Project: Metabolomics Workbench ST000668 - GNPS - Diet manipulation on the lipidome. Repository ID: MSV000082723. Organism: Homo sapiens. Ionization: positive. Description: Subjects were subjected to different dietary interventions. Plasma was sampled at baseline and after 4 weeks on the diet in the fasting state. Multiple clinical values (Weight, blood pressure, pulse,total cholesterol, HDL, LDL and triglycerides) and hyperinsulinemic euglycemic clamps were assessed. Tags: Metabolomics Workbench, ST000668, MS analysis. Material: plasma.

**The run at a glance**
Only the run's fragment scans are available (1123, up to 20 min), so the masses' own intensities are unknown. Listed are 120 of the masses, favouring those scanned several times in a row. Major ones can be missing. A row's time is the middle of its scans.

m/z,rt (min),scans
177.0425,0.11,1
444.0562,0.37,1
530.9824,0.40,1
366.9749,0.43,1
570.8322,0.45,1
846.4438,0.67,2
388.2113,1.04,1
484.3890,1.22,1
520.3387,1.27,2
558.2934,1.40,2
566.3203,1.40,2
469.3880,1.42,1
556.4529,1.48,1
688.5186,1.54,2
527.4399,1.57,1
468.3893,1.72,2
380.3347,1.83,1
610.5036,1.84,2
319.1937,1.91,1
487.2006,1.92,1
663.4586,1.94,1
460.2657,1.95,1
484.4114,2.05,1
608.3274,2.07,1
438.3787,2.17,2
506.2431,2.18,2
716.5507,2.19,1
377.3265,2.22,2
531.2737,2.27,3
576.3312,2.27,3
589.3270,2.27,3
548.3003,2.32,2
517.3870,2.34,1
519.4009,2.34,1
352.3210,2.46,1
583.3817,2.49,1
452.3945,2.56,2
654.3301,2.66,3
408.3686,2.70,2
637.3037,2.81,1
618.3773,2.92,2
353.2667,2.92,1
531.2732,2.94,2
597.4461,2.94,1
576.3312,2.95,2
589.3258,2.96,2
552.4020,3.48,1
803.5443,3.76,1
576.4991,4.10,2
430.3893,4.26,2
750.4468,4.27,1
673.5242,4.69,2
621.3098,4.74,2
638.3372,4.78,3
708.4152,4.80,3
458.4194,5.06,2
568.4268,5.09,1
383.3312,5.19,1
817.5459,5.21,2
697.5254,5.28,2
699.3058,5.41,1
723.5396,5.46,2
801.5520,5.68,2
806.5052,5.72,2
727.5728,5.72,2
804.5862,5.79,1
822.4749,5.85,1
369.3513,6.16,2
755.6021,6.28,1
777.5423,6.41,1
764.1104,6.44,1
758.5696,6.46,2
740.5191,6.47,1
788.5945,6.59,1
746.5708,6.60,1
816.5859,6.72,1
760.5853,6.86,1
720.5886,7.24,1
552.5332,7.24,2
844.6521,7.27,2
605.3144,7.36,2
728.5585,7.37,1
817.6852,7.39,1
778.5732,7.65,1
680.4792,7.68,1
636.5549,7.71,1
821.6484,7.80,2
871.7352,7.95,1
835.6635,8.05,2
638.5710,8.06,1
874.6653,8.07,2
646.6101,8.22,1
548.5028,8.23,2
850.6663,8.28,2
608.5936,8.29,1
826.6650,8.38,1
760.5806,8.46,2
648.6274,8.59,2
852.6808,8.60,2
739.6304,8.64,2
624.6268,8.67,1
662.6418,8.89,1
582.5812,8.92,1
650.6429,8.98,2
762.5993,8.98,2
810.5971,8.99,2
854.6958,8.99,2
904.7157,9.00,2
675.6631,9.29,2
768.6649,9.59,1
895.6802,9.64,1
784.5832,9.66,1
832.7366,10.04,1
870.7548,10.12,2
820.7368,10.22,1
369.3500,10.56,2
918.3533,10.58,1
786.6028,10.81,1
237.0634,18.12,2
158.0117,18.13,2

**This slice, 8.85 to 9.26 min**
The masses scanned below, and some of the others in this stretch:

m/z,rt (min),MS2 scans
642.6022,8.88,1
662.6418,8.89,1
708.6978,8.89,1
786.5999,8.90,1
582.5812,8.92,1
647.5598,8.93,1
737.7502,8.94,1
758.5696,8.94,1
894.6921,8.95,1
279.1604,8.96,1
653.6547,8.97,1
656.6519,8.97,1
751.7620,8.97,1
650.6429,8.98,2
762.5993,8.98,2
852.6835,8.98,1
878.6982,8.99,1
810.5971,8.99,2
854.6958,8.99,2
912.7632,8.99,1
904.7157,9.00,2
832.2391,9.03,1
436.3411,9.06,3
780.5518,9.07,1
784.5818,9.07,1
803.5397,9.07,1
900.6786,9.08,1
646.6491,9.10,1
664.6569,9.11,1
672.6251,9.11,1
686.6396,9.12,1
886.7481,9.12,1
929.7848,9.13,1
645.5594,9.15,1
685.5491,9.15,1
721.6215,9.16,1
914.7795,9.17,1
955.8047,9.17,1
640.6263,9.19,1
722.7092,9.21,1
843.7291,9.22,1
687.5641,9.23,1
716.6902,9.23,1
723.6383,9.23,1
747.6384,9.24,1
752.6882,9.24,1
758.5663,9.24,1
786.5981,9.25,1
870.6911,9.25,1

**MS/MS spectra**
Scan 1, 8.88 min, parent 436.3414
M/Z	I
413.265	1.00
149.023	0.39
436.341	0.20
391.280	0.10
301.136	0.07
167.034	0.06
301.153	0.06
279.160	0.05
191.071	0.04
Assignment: Composition C26H46NO4+; not identified further. A better scan would help confirm this. Much of the strong signal is not assigned to this ion.

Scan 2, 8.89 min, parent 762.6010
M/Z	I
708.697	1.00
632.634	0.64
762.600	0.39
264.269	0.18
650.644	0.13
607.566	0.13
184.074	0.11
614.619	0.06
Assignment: Tentative composition C42H85NO8P+. A better scan would help confirm this.

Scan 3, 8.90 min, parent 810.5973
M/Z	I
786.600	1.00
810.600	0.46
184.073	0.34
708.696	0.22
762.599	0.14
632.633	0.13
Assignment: Composition C46H85NO8P+; not identified further.

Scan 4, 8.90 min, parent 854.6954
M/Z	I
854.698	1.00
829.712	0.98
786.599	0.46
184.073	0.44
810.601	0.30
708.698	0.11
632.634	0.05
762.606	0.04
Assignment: Tentative composition C50H97NO7P+. Much of the strong signal is not assigned to this ion.

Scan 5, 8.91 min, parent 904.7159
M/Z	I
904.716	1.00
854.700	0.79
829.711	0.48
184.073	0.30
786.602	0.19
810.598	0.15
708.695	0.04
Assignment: Tentatively the lipid PC O-46:6 (C54H98NO7P, [M+H]+). A better scan would help confirm this.
Assigned peaks: 904.716 C54H99NO7P+ precursor; 854.700 C50H97NO7P+ loss of C4H2; 786.602 C52H83O3P+•; 184.073 C5H15NO4P+

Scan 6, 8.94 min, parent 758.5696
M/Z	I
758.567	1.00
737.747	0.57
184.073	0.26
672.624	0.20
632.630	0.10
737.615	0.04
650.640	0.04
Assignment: C42H81NO8P+; most likely C42H80NO8P as [M+H]+. No structure assigned.

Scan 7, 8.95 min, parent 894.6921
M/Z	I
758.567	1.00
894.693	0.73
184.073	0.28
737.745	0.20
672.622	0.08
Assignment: C52H97NO8P+; most likely C52H96NO8P as [M+H]+. No structure assigned.
Assigned peaks: 894.693 C52H97NO8P+ precursor; 758.567 C42H81NO8P+; 737.745 C51H95NO+•; 184.073 C5H15NO4P+

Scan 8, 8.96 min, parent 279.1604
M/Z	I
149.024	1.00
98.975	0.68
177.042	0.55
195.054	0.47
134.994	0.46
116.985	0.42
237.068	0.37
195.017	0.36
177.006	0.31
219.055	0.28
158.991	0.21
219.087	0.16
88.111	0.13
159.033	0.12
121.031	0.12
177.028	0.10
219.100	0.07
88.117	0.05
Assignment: C16H23O4+; most likely C16H22O4 as [M+H]+. No structure assigned. Much of the strong signal is not assigned to this ion.

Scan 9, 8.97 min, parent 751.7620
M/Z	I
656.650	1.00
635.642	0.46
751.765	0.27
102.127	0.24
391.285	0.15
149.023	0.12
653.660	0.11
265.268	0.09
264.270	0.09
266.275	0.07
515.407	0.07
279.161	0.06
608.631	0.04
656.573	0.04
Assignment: Low-mass fragments fit 102.127 C6H16N+. Candidate ion formulas, none certain: C48H99N2O3+ 0.11. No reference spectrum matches.

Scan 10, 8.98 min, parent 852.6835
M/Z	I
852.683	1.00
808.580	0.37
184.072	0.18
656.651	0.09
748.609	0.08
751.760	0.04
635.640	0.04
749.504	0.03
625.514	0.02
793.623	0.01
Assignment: Tentative composition C50H95NO7P+.

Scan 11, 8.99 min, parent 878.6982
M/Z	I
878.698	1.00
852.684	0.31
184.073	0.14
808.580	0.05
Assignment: Tentative composition C52H97NO7P+. A better scan would help confirm this.
Assigned peaks: 878.698 C52H97NO7P+ precursor; 852.684 C50H95NO7P+ loss of C2H2; 184.073 C5H15NO4P+

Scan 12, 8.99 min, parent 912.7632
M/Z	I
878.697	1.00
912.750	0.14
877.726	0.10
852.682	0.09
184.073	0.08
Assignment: Tentative composition C57H102NO7+. A better scan would help confirm this. Much of the strong signal is not assigned to this ion.

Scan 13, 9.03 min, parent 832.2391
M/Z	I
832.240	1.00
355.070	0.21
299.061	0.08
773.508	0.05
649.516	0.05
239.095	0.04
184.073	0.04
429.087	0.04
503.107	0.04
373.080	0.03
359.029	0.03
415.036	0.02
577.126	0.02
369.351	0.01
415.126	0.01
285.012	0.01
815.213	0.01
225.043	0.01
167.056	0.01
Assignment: Likely siloxane background ion. A better scan would help confirm this.

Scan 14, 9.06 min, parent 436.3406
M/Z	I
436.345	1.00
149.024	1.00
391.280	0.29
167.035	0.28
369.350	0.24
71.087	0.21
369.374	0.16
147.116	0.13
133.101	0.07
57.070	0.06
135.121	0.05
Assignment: C26H46NO4+; most likely C26H42O4 as [M+NH4]+. No structure assigned.
Assigned peaks: 436.345 C26H46NO4+ precursor; 167.035 C8H7O4+; 149.024 C8H5O3+; 147.116 C11H15+; 133.101 C10H13+; 57.070 C4H9+
Structure candidates for C26H42O4 [M+NH4]+, most likely first: Dinonyl phthalate, CCCCCCCCCOC(=O)c1ccccc1C(=O)OCCCCCCCCC: 11%; Octyl decyl phthalate, CCCCCCCCCCOC(=O)c1ccccc1C(=O)OCCCCCCCC: 5%; 1-O-heptyl 2-O-undecyl benzene-1,2-dicarboxylate, CCCCCCCCCCCOC(=O)c1ccccc1C(=O)OCCCCCCC: 4%; bis(2-ethylheptyl) benzene-1,2-dicarboxylate, CCCCCC(CC)COC(=O)c1ccccc1C(=O)OCC(CC)CCCCC: 3%; not listed: 77%

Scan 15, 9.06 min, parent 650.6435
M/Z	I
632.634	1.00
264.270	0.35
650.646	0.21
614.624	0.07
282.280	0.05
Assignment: Level 3: Cer 18:1;O2/24:0 | C42H83NO3 | [M+H]+.
Assigned peaks: 650.646 C42H84NO3+ precursor; 632.634 C42H82NO2+ loss of H2O; 614.624 C42H80NO+ loss of 2 H2O; 282.280 C18H36NO+; 264.270 C18H34N+

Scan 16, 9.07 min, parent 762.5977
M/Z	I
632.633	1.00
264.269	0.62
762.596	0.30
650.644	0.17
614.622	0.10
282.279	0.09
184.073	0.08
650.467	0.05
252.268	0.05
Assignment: Tentative composition C42H85NO8P+.

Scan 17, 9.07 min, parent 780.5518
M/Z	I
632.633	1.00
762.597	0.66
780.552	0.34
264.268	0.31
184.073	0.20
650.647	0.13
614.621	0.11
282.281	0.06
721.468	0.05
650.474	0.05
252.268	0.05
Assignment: Tentative composition C44H79NO8P+. Much of the strong signal is not assigned to this ion.

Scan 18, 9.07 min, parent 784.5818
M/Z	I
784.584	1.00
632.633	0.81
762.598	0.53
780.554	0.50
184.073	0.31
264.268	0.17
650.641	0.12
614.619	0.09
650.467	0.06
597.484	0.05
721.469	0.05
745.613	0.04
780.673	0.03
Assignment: Probably PC 36:3, C44H82NO8P, as [M+H]+.
Assigned peaks: 784.584 C44H83NO8P+ precursor; 632.633 C42H82NO2+; 614.619 C42H80NO+; 597.484 C32H70O7P+; 264.268 C18H34N+; 184.073 C5H15NO4P+

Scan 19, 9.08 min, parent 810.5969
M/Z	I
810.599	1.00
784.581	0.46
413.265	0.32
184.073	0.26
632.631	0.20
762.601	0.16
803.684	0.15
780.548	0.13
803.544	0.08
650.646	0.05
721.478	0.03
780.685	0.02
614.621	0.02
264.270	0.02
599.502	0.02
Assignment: Probably PC 38:4, C46H84NO8P, as [M+H]+.
Assigned peaks: 810.599 C46H85NO8P+ precursor; 784.581 C44H83NO8P+ loss of C2H2; 780.548 C44H79NO8P+ loss of C2H6; 632.631 C42H82NO2+; 614.621 C42H80NO+; 599.502 C39H67O4+; 413.265 C19H42O7P+; 264.270 C18H34N+; 184.073 C5H15NO4P+

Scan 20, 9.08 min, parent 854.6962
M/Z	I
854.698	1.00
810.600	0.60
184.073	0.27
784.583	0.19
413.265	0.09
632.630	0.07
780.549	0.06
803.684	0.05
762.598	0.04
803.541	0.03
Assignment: Tentative composition C50H97NO7P+. A better scan would help confirm this.

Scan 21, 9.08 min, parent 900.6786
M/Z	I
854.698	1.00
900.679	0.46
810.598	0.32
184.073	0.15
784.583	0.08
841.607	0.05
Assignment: Tentative composition C52H96NNaO7P+. Another ion of the same compound would help confirm this.

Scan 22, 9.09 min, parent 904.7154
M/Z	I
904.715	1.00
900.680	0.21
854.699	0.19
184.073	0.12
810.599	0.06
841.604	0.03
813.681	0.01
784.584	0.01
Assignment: Tentative composition C54H99NO7P+. A better scan would help confirm this.
Assigned peaks: 904.715 C54H99NO7P+ precursor; 854.699 C50H97NO7P+ loss of C4H2; 184.073 C5H15NO4P+

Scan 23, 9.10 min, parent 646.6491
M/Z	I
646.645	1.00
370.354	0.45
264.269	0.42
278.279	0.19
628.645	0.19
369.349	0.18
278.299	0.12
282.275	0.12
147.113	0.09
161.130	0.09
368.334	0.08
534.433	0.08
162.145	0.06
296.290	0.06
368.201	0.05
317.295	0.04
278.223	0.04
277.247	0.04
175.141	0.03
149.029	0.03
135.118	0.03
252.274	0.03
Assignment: Composition C43H84NO2+; not identified further. Another ion of the same compound would help confirm this.

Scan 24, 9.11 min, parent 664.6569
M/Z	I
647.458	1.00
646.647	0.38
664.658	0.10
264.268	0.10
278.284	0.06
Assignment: Composition C43H86NO3+; not identified further. Much of the strong signal is not assigned to this ion.

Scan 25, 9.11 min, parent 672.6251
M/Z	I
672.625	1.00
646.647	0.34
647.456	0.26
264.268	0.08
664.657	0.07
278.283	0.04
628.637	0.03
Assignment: Composition C42H83NNaO3+; not identified further. A better scan would help confirm this.

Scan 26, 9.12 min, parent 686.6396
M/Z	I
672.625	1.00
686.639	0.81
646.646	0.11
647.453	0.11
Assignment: Lipid Cer 43:1;O2 (C43H85NO3, [M+Na]+); chains and positions are not fixed. Another ion of the same compound would help confirm this.
Assigned peaks: 686.639 C43H85NNaO3+ precursor; 672.625 C42H83NNaO3+ loss of CH2

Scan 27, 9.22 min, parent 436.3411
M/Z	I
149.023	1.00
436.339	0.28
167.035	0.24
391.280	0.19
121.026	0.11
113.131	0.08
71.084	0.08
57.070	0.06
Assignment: Tentative composition C26H46NO4+. Possibly formed in the source.
Assigned peaks: 436.339 C26H46NO4+ precursor; 149.023 C8H5O3+; 71.084 C5H11+; 57.070 C4H9+

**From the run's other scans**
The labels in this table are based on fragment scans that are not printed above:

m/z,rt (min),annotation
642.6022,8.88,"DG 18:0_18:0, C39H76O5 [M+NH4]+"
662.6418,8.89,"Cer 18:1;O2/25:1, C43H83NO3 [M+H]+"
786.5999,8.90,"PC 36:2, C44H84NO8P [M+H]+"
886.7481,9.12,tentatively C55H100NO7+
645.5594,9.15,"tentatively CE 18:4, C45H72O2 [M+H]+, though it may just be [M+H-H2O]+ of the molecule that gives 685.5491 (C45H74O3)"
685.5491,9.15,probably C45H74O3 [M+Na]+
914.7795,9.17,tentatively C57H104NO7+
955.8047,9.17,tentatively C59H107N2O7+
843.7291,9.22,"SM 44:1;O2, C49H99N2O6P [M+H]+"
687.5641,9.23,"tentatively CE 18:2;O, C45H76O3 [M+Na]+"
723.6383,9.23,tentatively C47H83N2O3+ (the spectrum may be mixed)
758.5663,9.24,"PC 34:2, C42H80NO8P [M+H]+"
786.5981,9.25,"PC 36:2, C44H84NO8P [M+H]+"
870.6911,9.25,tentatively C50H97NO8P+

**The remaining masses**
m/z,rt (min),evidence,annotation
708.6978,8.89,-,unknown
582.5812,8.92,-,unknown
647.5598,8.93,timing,probably [M+Na]+ of the molecule that gives 642.6022 (DG 18:0_18:0)
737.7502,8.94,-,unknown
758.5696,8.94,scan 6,probably C42H80NO8P [M+H]+
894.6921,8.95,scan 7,probably C52H96NO8P [M+H]+
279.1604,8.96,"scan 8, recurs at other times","probably C16H22O4 [M+H]+ (the spectrum may be mixed) (perhaps background, or a peak's tail)"
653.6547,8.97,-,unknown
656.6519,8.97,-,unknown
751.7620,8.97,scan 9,unknown
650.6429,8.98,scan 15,"Cer 18:1;O2/24:0, C42H83NO3 [M+H]+"
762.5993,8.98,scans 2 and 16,tentatively C42H85NO8P+
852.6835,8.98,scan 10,tentatively C50H95NO7P+
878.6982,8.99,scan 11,tentatively C52H97NO7P+
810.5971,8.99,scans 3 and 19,"likely PC 38:4, C46H84NO8P [M+H]+"
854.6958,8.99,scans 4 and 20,tentatively C50H97NO7P+ (the spectrum may be mixed)
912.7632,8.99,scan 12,tentatively C57H102NO7+ (the spectrum may be mixed)
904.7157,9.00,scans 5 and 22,"tentatively PC O-46:6, C54H98NO7P [M+H]+"
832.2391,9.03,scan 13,probably a siloxane background ion
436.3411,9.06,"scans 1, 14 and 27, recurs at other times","probably C26H42O4 [M+NH4]+ (perhaps background, or a peak's tail)"
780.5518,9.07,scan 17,tentatively C44H79NO8P+ (the spectrum may be mixed)
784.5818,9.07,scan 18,"likely PC 36:3, C44H82NO8P [M+H]+"
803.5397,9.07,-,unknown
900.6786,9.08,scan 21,tentatively C52H96NNaO7P+
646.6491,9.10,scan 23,probably C43H84NO2+
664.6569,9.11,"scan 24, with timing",probably [M+H]+ of the molecule that gives 686.6396 (likely Cer 43:1;O2)
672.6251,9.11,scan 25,probably C42H83NNaO3+
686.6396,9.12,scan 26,"likely Cer 43:1;O2, C43H85NO3 [M+Na]+"
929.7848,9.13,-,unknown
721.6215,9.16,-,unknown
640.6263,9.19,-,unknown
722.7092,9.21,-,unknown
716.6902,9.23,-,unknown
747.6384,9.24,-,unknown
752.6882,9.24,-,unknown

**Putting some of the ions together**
- At 8.88 min, 2 masses probably come from one molecule, DG 18:0_18:0 (C39H76O5): 642.6022 [M+NH4]+ and 647.5598 [M+Na]+.
- At 9.12 min, 2 masses probably come from one molecule, likely Cer 43:1;O2 (C43H85NO3): 686.6396 [M+Na]+ and 664.6569 [M+H]+.